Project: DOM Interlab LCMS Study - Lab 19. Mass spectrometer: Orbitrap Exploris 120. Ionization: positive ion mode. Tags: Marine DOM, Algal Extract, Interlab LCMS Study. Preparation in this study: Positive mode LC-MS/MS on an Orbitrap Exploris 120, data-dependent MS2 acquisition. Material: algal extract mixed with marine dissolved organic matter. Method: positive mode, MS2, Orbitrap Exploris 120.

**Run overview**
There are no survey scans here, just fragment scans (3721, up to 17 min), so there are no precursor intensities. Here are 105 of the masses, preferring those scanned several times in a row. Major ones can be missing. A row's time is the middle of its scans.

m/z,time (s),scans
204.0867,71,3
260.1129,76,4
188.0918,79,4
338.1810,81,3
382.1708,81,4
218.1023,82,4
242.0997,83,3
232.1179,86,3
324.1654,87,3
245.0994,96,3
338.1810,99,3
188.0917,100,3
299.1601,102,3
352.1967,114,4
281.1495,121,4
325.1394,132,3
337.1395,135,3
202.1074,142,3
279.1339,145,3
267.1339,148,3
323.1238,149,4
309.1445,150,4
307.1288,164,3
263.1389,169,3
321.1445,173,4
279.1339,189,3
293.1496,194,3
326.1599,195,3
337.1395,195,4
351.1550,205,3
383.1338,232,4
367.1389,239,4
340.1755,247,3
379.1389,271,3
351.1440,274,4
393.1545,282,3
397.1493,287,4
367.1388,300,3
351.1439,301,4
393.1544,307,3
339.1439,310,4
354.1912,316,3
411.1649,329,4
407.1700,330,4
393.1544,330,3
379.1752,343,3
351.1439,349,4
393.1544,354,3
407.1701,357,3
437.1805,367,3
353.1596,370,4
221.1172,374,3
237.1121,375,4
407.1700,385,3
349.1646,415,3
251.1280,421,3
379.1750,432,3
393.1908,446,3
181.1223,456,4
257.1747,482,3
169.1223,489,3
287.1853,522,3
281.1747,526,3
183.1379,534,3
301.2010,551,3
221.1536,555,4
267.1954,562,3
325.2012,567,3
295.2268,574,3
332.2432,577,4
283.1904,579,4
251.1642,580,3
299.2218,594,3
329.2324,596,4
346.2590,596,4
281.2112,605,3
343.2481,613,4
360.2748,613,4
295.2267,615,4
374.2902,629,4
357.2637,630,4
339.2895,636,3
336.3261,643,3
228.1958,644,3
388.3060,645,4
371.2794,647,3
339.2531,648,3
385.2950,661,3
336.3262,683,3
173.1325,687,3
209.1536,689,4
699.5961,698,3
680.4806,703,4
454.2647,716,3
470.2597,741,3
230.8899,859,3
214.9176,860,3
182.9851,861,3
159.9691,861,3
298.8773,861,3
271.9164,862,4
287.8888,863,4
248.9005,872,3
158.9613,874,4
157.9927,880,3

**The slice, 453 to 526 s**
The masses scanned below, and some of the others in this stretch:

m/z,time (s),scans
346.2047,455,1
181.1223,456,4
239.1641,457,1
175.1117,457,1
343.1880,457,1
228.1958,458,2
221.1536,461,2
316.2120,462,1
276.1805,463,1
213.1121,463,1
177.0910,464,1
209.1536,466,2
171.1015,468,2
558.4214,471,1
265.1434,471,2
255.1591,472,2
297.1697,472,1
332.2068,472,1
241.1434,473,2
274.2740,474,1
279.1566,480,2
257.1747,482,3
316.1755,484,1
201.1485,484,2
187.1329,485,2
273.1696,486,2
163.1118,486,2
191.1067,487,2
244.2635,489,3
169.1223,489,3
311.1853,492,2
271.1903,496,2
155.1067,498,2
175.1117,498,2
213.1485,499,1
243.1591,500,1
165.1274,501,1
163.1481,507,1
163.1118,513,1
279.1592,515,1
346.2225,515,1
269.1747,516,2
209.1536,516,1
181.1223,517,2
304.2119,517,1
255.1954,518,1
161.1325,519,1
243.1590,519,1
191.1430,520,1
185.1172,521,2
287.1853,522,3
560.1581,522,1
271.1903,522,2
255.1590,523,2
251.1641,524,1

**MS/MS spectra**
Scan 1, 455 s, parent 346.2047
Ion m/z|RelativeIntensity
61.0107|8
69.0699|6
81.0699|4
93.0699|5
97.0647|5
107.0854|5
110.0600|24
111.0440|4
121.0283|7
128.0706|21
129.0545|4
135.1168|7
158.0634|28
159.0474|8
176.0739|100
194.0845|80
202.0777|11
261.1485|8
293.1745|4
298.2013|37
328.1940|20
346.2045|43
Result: Ion formula probably C17H32NO4S+.
Peak formulas, by exact mass:
- 61.0107 = C2H5S+
- 69.0699 = C5H9+
- 93.0699 = C7H9+
- 97.0647 = C6H9O+
- 107.0854 = C8H11+
- 110.0600 = C6H8NO+
- 121.0283 = C7H5O2+
- 128.0706 = C6H10NO2+
- 129.0545 = C6H9O3+
- 135.1168 = C10H15+
- 158.0634 = C7H12NOS+
- 159.0474 = C7H11O2S+
- 176.0739 = C7H14NO2S+
- 194.0845 = C7H16NO3S+
- 298.2013 = C16H28NO4+ (CH4S lost)
- 328.1940 = C17H30NO3S+ (H2O lost)
- 346.2045 = C17H32NO4S+ (precursor)

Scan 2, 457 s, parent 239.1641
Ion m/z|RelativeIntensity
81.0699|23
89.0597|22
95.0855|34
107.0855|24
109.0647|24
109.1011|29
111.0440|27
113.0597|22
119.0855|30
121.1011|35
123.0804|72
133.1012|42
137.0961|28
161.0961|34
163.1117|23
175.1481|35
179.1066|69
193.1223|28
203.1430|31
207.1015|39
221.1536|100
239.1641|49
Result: Ion formula C14H23O3+; adduct and structure open.
Peak formulas, by exact mass:
- 81.0699 = C6H9+
- 95.0855 = C7H11+
- 107.0855 = C8H11+
- 109.0647 = C7H9O+
- 109.1011 = C8H13+
- 111.0440 = C6H7O2+
- 113.0597 = C6H9O2+
- 119.0855 = C9H11+
- 133.1012 = C10H13+
- 137.0961 = C9H13O+
- 161.0961 = C11H13O+
- 163.1117 = C11H15O+ (C3H8O2 lost)
- 175.1481 = C13H19+ (CH2O2 + H2O lost)
- 179.1066 = C11H15O2+ (C3H8O lost)
- 193.1223 = C12H17O2+ (C2H6O lost)
- 203.1430 = C14H19O+ (2 H2O lost)
- 221.1536 = C14H21O2+ (H2O lost)
- 239.1641 = C14H23O3+ (precursor)

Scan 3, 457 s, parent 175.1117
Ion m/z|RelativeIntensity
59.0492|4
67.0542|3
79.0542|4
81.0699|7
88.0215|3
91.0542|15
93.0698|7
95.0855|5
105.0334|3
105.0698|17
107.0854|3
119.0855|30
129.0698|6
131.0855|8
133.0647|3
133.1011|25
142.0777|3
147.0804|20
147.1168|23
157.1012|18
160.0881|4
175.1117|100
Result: Ion formula C12H15O+; adduct and structure open.
Peak formulas, by exact mass:
- 59.0492 = C3H7O+
- 67.0542 = C5H7+
- 79.0542 = C6H7+ (C6H8O lost)
- 81.0699 = C6H9+ (C6H6O lost)
- 91.0542 = C7H7+ (C5H8O lost)
- 93.0698 = C7H9+ (C5H6O lost)
- 95.0855 = C7H11+ (C5H4O lost)
- 105.0334 = C7H5O+ (C5H10 lost)
- 105.0698 = C8H9+ (C4H6O lost)
- 107.0854 = C8H11+ (C4H4O lost)
- 119.0855 = C9H11+ (C3H4O lost)
- 129.0698 = C10H9+ (C2H6O lost)
- 131.0855 = C10H11+ (C2H4O lost)
- 133.0647 = C9H9O+ (C3H6 lost)
- 133.1011 = C10H13+ (C2H2O lost)
- 142.0777 = C11H10+•
- 147.0804 = C10H11O+ (C2H4 lost)
- 147.1168 = C11H15+ (CO lost)
- 157.1012 = C12H13+ (H2O lost)
- 160.0881 = C11H12O+•
- 175.1117 = C12H15O+ (precursor)

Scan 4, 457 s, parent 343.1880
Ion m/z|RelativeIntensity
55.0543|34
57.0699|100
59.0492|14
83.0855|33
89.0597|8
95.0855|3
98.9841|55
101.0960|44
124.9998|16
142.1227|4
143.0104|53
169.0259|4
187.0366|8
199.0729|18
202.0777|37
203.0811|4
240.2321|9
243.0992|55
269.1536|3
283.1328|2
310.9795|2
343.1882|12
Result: Likely formula C14H31O7P ([M+H]+, ion C14H32O7P+). Class: Organic phosphoric acids and derivatives.
Peak formulas, by exact mass:
- 55.0543 = C4H7+
- 57.0699 = C4H9+
- 59.0492 = C3H7O+
- 83.0855 = C6H11+
- 89.0597 = C4H9O2+
- 98.9841 = H4O4P+
- 101.0960 = C6H13O+
- 124.9998 = C2H6O4P+
- 143.0104 = C2H8O5P+
- 187.0366 = C4H12O6P+
- 199.0729 = C6H16O5P+
- 243.0992 = C8H20O6P+
- 343.1882 = C14H32O7P+ (precursor)

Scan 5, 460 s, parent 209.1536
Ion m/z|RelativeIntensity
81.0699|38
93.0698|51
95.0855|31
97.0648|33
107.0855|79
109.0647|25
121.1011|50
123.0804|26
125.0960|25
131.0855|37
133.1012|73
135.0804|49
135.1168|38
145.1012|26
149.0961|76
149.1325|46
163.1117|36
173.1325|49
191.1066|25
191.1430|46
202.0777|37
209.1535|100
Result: Ion formula C13H21O2+; adduct and structure open.
Peak formulas, by exact mass:
- 81.0699 = C6H9+
- 93.0698 = C7H9+
- 95.0855 = C7H11+
- 97.0648 = C6H9O+
- 107.0855 = C8H11+
- 109.0647 = C7H9O+
- 125.0960 = C8H13O+ (C5H8O lost)
- 131.0855 = C10H11+
- 133.1012 = C10H13+ (C3H8O2 lost)
- 135.0804 = C9H11O+ (C4H10O lost)
- 135.1168 = C10H15+ (C3H6O2 lost)
- 145.1012 = C11H13+
- 149.0961 = C10H13O+ (C3H8O lost)
- 149.1325 = C11H17+ (C2H4O2 lost)
- 163.1117 = C11H15O+ (C2H6O lost)
- 173.1325 = C13H17+ (2 H2O lost)
- 191.1430 = C13H19O+ (H2O lost)
- 209.1535 = C13H21O2+ (precursor)

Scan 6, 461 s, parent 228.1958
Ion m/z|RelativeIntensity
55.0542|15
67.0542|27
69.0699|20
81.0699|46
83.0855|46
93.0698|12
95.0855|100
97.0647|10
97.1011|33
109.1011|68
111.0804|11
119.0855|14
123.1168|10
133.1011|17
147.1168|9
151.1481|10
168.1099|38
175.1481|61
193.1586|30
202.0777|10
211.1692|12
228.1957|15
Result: Ion formula C13H26NO2+; adduct and structure open. Class: Fatty Acyls.
Peak formulas, by exact mass:
- 55.0542 = C4H7+
- 67.0542 = C5H7+
- 69.0699 = C5H9+
- 81.0699 = C6H9+
- 83.0855 = C6H11+
- 93.0698 = C7H9+
- 95.0855 = C7H11+
- 97.0647 = C6H9O+
- 97.1011 = C7H13+
- 109.1011 = C8H13+
- 111.0804 = C7H11O+
- 119.0855 = C9H11+
- 123.1168 = C9H15+
- 133.1011 = C10H13+
- 147.1168 = C11H15+
- 151.1481 = C11H19+ (C2H7NO2 lost)
- 175.1481 = C13H19+ (2 H2O + NH3 lost)
- 193.1586 = C13H21O+ (H2O + NH3 lost)
- 211.1692 = C13H23O2+ (NH3 lost)
- 228.1957 = C13H26NO2+ (precursor)

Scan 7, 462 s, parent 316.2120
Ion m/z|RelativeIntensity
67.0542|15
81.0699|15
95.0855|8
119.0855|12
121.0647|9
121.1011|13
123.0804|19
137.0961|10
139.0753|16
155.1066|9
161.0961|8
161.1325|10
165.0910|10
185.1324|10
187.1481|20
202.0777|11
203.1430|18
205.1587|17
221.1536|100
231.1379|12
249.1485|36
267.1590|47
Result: Ion formula C16H30NO5+; adduct and structure open.
Peak formulas, by exact mass:
- 67.0542 = C5H7+
- 81.0699 = C6H9+
- 95.0855 = C7H11+
- 119.0855 = C9H11+
- 121.0647 = C8H9O+
- 137.0961 = C9H13O+
- 139.0753 = C8H11O2+
- 155.1066 = C9H15O2+
- 161.0961 = C11H13O+
- 161.1325 = C12H17+
- 165.0910 = C10H13O2+
- 185.1324 = C14H17+
- 187.1481 = C14H19+
- 203.1430 = C14H19O+
- 205.1587 = C14H21O+
- 221.1536 = C14H21O2+
- 231.1379 = C15H19O2+
- 249.1485 = C15H21O3+
- 267.1590 = C15H23O4+

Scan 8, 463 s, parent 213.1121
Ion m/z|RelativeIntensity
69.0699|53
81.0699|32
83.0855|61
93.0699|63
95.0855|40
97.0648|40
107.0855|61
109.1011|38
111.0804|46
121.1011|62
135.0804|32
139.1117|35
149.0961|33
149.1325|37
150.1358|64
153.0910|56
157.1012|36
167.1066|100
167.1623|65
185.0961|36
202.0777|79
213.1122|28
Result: Likely formula C11H16O4 ([M+H]+, ion C11H17O4+).
Peak formulas, by exact mass:
- 69.0699 = C5H9+
- 81.0699 = C6H9+
- 83.0855 = C6H11+
- 93.0699 = C7H9+
- 95.0855 = C7H11+
- 97.0648 = C6H9O+
- 107.0855 = C8H11+
- 109.1011 = C8H13+
- 111.0804 = C7H11O+
- 135.0804 = C9H11O+ (C2H6O3 lost)
- 139.1117 = C9H15O+ (C2H2O3 lost)
- 149.0961 = C10H13O+ (CH2O2 + H2O lost)
- 153.0910 = C9H13O2+ (C2H4O2 lost)
- 167.1066 = C10H15O2+ (CH2O2 lost)
- 213.1122 = C11H17O4+ (precursor)

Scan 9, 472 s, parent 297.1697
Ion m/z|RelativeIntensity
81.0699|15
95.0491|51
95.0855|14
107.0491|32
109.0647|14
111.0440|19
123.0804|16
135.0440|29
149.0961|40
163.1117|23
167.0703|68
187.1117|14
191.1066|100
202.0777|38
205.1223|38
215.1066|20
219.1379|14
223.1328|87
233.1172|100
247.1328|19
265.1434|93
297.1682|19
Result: Likely formula C16H24O5 ([M+H]+, ion C16H25O5+).
Peak formulas, by exact mass:
- 81.0699 = C6H9+
- 95.0491 = C6H7O+
- 95.0855 = C7H11+
- 107.0491 = C7H7O+
- 109.0647 = C7H9O+
- 111.0440 = C6H7O2+
- 135.0440 = C8H7O2+
- 149.0961 = C10H13O+
- 163.1117 = C11H15O+
- 167.0703 = C9H11O3+
- 187.1117 = C13H15O+
- 191.1066 = C12H15O2+
- 205.1223 = C13H17O2+ (C3H8O3 lost)
- 215.1066 = C14H15O2+
- 219.1379 = C14H19O2+ (C2H6O3 lost)
- 223.1328 = C13H19O3+ (C3H6O2 lost)
- 233.1172 = C14H17O3+
- 247.1328 = C15H19O3+
- 265.1434 = C15H21O4+ (CH4O lost)
- 297.1682 = C16H25O5+ (precursor)

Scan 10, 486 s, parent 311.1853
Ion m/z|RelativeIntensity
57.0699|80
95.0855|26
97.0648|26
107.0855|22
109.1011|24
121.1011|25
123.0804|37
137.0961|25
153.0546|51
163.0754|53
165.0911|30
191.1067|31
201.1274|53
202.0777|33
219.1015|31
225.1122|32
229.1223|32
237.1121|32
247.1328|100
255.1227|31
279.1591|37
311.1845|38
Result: Ion formula C17H27O5+; adduct and structure open.
Peak formulas, by exact mass:
- 57.0699 = C4H9+
- 95.0855 = C7H11+
- 97.0648 = C6H9O+
- 107.0855 = C8H11+
- 109.1011 = C8H13+
- 137.0961 = C9H13O+
- 153.0546 = C8H9O3+
- 163.0754 = C10H11O2+
- 165.0911 = C10H13O2+
- 191.1067 = C12H15O2+
- 201.1274 = C14H17O+
- 225.1122 = C12H17O4+ (C5H10O lost)
- 229.1223 = C15H17O2+
- 237.1121 = C13H17O4+ (C4H10O lost)
- 247.1328 = C15H19O3+
- 255.1227 = C13H19O5+ (C4H8 lost)
- 279.1591 = C16H23O4+ (CH4O lost)
- 311.1845 = C17H27O5+ (precursor)

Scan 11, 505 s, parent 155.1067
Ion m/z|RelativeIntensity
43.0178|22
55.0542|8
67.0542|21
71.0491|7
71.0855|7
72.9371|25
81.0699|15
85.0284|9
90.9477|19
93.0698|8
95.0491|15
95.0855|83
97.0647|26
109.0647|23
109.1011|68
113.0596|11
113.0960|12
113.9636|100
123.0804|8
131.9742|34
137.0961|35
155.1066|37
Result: Likely formula C9H14O2 ([M+H]+, ion C9H15O2+).
Chance of each structure for C9H14O2 [M+H]+:
- 4-Oxo-2-nonenal, CCCCCC(=O)C=CC=O, p=7%
- 5-pentyl-3H-furan-2-one, CCCCCC1=CCC(=O)O1, p=7%
- 2-propan-2-ylcyclohexane-1,4-dione, CC(C)C1CC(=O)CCC1=O, p=3%
- other, p=83%
Peak formulas, by exact mass:
- 43.0178 = C2H3O+
- 55.0542 = C4H7+
- 67.0542 = C5H7+ (C4H8O2 lost)
- 71.0491 = C4H7O+ (C5H8O lost)
- 71.0855 = C5H11+ (C4H4O2 lost)
- 81.0699 = C6H9+ (C3H6O2 lost)
- 85.0284 = C4H5O2+ (C5H10 lost)
- 93.0698 = C7H9+ (C2H6O2 lost)
- 95.0491 = C6H7O+ (C3H8O lost)
- 95.0855 = C7H11+ (C2H4O2 lost)
- 97.0647 = C6H9O+ (C3H6O lost)
- 109.0647 = C7H9O+ (C2H6O lost)
- 109.1011 = C8H13+ (CH2O2 lost)
- 113.0596 = C6H9O2+ (C3H6 lost)
- 113.0960 = C7H13O+ (C2H2O lost)
- 137.0961 = C9H13O+ (H2O lost)
- 155.1066 = C9H15O2+ (precursor)

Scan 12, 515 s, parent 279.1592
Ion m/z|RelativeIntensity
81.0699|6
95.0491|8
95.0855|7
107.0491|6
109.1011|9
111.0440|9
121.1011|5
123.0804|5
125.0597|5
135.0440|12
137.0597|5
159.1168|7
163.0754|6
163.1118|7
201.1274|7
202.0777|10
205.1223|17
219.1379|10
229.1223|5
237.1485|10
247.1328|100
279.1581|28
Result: Ion formula C16H23O4+; adduct and structure open.
Peak formulas, by exact mass:
- 81.0699 = C6H9+
- 95.0491 = C6H7O+
- 95.0855 = C7H11+
- 107.0491 = C7H7O+
- 109.1011 = C8H13+
- 111.0440 = C6H7O2+
- 125.0597 = C7H9O2+
- 135.0440 = C8H7O2+
- 137.0597 = C8H9O2+
- 159.1168 = C12H15+
- 163.0754 = C10H11O2+
- 163.1118 = C11H15O+
- 201.1274 = C14H17O+ (C2H6O3 lost)
- 205.1223 = C13H17O2+ (C3H6O2 lost)
- 219.1379 = C14H19O2+ (C2H4O2 lost)
- 229.1223 = C15H17O2+
- 237.1485 = C14H21O3+ (C2H2O lost)
- 247.1328 = C15H19O3+ (CH4O lost)
- 279.1581 = C16H23O4+ (precursor)

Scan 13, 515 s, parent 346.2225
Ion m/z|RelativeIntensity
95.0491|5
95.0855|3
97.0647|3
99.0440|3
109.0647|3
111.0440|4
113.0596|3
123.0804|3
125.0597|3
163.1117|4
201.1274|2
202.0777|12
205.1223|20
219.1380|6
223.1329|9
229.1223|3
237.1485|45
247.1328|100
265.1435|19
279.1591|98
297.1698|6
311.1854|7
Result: Likely formula C17H28O6 ([M+NH4]+, ion C17H32NO6+).
Peak formulas, by exact mass:
- 95.0491 = C6H7O+
- 163.1117 = C11H15O+
- 219.1380 = C14H19O2+
- 237.1485 = C14H21O3+
- 247.1328 = C15H19O3+
- 265.1435 = C15H21O4+
- 279.1591 = C16H23O4+
- 297.1698 = C16H25O5+
- 311.1854 = C17H27O5+ (H2O + NH3 lost)

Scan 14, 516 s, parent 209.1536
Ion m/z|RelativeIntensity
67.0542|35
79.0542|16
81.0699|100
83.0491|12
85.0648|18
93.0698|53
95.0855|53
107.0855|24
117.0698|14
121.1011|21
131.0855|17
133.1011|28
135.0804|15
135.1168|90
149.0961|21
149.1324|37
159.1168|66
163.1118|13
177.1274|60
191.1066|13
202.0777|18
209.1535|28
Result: Ion formula C13H21O2+; adduct and structure open.
Peak formulas, by exact mass:
- 67.0542 = C5H7+
- 79.0542 = C6H7+
- 81.0699 = C6H9+
- 83.0491 = C5H7O+
- 85.0648 = C5H9O+
- 93.0698 = C7H9+
- 95.0855 = C7H11+
- 107.0855 = C8H11+
- 131.0855 = C10H11+
- 133.1011 = C10H13+ (C3H8O2 lost)
- 135.0804 = C9H11O+ (C4H10O lost)
- 135.1168 = C10H15+ (C3H6O2 lost)
- 149.0961 = C10H13O+ (C3H8O lost)
- 149.1324 = C11H17+ (C2H4O2 lost)
- 159.1168 = C12H15+
- 163.1118 = C11H15O+ (C2H6O lost)
- 177.1274 = C12H17O+ (CH4O lost)
- 209.1535 = C13H21O2+ (precursor)

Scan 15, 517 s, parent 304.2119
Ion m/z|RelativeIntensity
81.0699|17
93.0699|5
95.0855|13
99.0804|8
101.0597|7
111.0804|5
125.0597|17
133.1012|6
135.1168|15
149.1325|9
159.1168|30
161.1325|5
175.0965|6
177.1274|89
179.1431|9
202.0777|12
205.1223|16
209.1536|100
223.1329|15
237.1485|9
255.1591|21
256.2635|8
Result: Ion formula C15H30NO5+; adduct and structure open.
Peak formulas, by exact mass:
- 81.0699 = C6H9+
- 93.0699 = C7H9+
- 95.0855 = C7H11+
- 99.0804 = C6H11O+
- 101.0597 = C5H9O2+
- 111.0804 = C7H11O+
- 125.0597 = C7H9O2+
- 133.1012 = C10H13+
- 135.1168 = C10H15+
- 149.1325 = C11H17+
- 159.1168 = C12H15+
- 161.1325 = C12H17+
- 175.0965 = C8H15O4+
- 177.1274 = C12H17O+
- 179.1431 = C12H19O+
- 205.1223 = C13H17O2+
- 209.1536 = C13H21O2+
- 223.1329 = C13H19O3+
- 237.1485 = C14H21O3+
- 255.1591 = C14H23O4+

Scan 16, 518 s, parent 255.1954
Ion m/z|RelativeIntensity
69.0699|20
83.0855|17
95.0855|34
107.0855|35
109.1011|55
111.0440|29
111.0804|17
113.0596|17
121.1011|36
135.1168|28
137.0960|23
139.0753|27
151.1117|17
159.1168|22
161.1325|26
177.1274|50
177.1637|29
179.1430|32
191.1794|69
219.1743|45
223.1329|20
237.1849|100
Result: Ion formula C15H27O3+; adduct and structure open.
Peak formulas, by exact mass:
- 69.0699 = C5H9+
- 83.0855 = C6H11+
- 95.0855 = C7H11+
- 107.0855 = C8H11+
- 109.1011 = C8H13+
- 111.0440 = C6H7O2+
- 111.0804 = C7H11O+
- 113.0596 = C6H9O2+
- 135.1168 = C10H15+
- 137.0960 = C9H13O+
- 139.0753 = C8H11O2+
- 151.1117 = C10H15O+
- 159.1168 = C12H15+
- 161.1325 = C12H17+
- 177.1274 = C12H17O+
- 177.1637 = C13H21+ (C2H6O3 lost)
- 179.1430 = C12H19O+ (C3H8O2 lost)
- 191.1794 = C14H23+ (CH2O2 + H2O lost)
- 219.1743 = C15H23O+ (2 H2O lost)
- 237.1849 = C15H25O2+ (H2O lost)

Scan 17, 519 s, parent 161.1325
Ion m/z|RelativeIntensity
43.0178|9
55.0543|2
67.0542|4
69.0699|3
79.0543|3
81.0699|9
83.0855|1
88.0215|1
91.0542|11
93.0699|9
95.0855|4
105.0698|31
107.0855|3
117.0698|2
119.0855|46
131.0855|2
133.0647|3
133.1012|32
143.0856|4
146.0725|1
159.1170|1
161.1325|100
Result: Ion formula C12H17+; adduct and structure open.
Peak formulas, by exact mass:
- 55.0543 = C4H7+
- 67.0542 = C5H7+ (C7H10 lost)
- 69.0699 = C5H9+ (C7H8 lost)
- 79.0543 = C6H7+ (C6H10 lost)
- 81.0699 = C6H9+ (C6H8 lost)
- 91.0542 = C7H7+ (C5H10 lost)
- 93.0699 = C7H9+ (C5H8 lost)
- 95.0855 = C7H11+ (C5H6 lost)
- 105.0698 = C8H9+ (C4H8 lost)
- 107.0855 = C8H11+ (C4H6 lost)
- 119.0855 = C9H11+ (C3H6 lost)
- 133.1012 = C10H13+ (C2H4 lost)
- 161.1325 = C12H17+ (precursor)

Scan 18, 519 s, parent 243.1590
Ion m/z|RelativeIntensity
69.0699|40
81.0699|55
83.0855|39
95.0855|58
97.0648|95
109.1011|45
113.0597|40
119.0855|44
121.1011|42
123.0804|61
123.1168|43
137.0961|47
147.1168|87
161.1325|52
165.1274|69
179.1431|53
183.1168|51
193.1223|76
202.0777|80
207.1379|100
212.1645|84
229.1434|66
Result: Likely formula C13H22O4 ([M+H]+, ion C13H23O4+).
Peak formulas, by exact mass:
- 69.0699 = C5H9+
- 81.0699 = C6H9+
- 83.0855 = C6H11+
- 95.0855 = C7H11+
- 97.0648 = C6H9O+
- 109.1011 = C8H13+
- 113.0597 = C6H9O2+
- 119.0855 = C9H11+
- 123.1168 = C9H15+
- 137.0961 = C9H13O+
- 147.1168 = C11H15+
- 161.1325 = C12H17+
- 165.1274 = C11H17O+ (C2H6O3 lost)
- 179.1431 = C12H19O+ (CH2O2 + H2O lost)
- 193.1223 = C12H17O2+
- 207.1379 = C13H19O2+ (2 H2O lost)
- 229.1434 = C12H21O4+ (CH2 lost)

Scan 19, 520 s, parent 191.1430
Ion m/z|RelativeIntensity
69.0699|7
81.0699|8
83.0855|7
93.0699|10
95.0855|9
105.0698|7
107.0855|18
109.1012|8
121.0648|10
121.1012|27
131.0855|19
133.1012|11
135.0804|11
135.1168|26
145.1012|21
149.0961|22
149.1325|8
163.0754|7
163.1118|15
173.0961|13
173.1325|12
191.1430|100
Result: Ion formula C13H19O+; adduct and structure open.
Peak formulas, by exact mass:
- 69.0699 = C5H9+
- 81.0699 = C6H9+
- 83.0855 = C6H11+
- 93.0699 = C7H9+ (C6H10O lost)
- 95.0855 = C7H11+ (C6H8O lost)
- 105.0698 = C8H9+ (C5H10O lost)
- 107.0855 = C8H11+ (C5H8O lost)
- 109.1012 = C8H13+ (C5H6O lost)
- 121.0648 = C8H9O+ (C5H10 lost)
- 131.0855 = C10H11+ (C3H8O lost)
- 133.1012 = C10H13+ (C3H6O lost)
- 135.0804 = C9H11O+ (C4H8 lost)
- 135.1168 = C10H15+ (C3H4O lost)
- 145.1012 = C11H13+ (C2H6O lost)
- 149.0961 = C10H13O+ (C3H6 lost)
- 149.1325 = C11H17+ (C2H2O lost)
- 163.1118 = C11H15O+ (C2H4 lost)
- 173.1325 = C13H17+ (H2O lost)
- 191.1430 = C13H19O+ (precursor)

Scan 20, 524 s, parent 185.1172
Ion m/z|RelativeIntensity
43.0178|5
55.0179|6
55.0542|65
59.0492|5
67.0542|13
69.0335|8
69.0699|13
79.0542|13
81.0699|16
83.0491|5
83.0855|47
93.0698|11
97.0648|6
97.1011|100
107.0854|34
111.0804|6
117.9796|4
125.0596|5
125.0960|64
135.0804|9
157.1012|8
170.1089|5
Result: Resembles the [M+H-H2O]+ spectrum of Azelaic acid (O=C(O)CCCCCCCC(=O)O, m/z 171.1016); the precursor differs by +CH2. That gives C10H17O3+. Likely change: one more CH2 (methylated form or homolog). The formula is firmer than the structure.
Peak formulas, by exact mass:
- 55.0179 = C3H3O+
- 55.0542 = C4H7+
- 59.0492 = C3H7O+
- 67.0542 = C5H7+
- 69.0335 = C4H5O+
- 69.0699 = C5H9+
- 79.0542 = C6H7+
- 81.0699 = C6H9+
- 83.0491 = C5H7O+
- 83.0855 = C6H11+
- 93.0698 = C7H9+ (C3H8O3 lost)
- 97.0648 = C6H9O+ (C4H8O2 lost)
- 97.1011 = C7H13+ (C3H4O3 lost)
- 107.0854 = C8H11+ (C2H6O3 lost)
- 111.0804 = C7H11O+ (C3H6O2 lost)
- 125.0960 = C8H13O+ (C2H4O2 lost)
- 135.0804 = C9H11O+

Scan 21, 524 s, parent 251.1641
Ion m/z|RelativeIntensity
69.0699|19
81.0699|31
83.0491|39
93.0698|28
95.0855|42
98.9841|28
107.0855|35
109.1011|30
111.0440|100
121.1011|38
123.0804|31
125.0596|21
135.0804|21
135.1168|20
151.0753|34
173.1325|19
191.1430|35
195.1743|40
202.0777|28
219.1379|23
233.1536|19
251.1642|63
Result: Ion formula C15H23O3+; adduct and structure open.
Peak formulas, by exact mass:
- 69.0699 = C5H9+
- 81.0699 = C6H9+
- 83.0491 = C5H7O+
- 93.0698 = C7H9+
- 95.0855 = C7H11+
- 107.0855 = C8H11+
- 109.1011 = C8H13+
- 111.0440 = C6H7O2+
- 125.0596 = C7H9O2+
- 135.0804 = C9H11O+
- 135.1168 = C10H15+
- 151.0753 = C9H11O2+
- 173.1325 = C13H17+ (C2H6O3 lost)
- 191.1430 = C13H19O+ (C2H4O2 lost)
- 195.1743 = C13H23O+ (C2O2 lost)
- 219.1379 = C14H19O2+ (CH4O lost)
- 233.1536 = C15H21O2+ (H2O lost)
- 251.1642 = C15H23O3+ (precursor)

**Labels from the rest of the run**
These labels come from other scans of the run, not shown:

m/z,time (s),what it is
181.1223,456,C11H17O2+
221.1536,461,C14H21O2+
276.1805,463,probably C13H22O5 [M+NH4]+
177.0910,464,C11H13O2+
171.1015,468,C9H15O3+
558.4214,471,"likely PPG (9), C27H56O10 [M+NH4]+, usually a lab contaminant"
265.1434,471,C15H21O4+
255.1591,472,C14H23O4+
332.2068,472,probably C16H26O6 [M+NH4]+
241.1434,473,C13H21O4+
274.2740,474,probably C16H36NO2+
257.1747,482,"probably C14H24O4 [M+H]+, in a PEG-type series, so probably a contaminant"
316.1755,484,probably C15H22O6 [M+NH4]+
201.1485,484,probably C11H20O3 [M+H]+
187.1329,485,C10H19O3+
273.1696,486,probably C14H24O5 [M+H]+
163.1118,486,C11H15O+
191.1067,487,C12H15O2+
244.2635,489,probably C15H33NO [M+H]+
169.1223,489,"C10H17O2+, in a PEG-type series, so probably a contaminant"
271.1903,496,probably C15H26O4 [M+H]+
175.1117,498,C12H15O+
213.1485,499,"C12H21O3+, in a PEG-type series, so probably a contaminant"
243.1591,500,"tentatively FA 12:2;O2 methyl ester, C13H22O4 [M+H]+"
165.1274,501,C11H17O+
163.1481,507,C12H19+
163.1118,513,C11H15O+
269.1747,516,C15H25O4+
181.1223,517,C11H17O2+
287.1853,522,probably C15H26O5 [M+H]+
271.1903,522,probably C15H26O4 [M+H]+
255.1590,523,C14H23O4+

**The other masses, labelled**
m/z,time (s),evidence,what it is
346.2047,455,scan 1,tentatively C17H32NO4S+
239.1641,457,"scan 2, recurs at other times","C14H23O3+ (perhaps background, or a peak's tail)"
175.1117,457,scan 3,C12H15O+
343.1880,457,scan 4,probably C14H31O7P [M+H]+
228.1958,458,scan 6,C13H26NO2+
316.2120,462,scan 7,C16H30NO5+
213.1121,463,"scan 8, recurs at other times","probably C11H16O4 [M+H]+ (perhaps background, or a peak's tail)"
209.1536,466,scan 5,C13H21O2+
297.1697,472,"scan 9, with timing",probably [M+H-H2O]+ of the molecule that gives 332.2068 (C16H26O6)
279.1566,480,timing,"probably [M+Na]+ of the molecule that gives 257.1747 (C14H24O4), in a PEG-type series, so probably a contaminant"
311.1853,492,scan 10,C17H27O5+
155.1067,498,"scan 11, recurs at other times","probably C9H14O2 [M+H]+ (perhaps background, or a peak's tail)"
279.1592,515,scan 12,C16H23O4+
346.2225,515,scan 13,probably C17H28O6 [M+NH4]+
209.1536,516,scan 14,C13H21O2+
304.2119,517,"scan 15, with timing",probably [M+NH4]+ of the molecule that gives 287.1853 (C15H26O5)
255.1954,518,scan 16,C15H27O3+
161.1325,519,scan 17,C12H17+
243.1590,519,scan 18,probably C13H22O4 [M+H]+
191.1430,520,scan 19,C13H19O+
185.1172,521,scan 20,C10H17O3+
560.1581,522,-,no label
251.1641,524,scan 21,C15H23O3+

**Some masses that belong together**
- At 472 s, 2 masses probably come from one molecule, C16H26O6: 332.2068 [M+NH4]+ and 297.1697 [M+H-H2O]+.
- At 482 s, 2 masses probably come from one molecule, C14H24O4, in a PEG-type series, so probably a contaminant: 257.1747 [M+H]+ and 279.1566 [M+Na]+.
- At 522 s, 2 masses probably come from one molecule, C15H26O5: 287.1853 [M+H]+ and 304.2119 [M+NH4]+.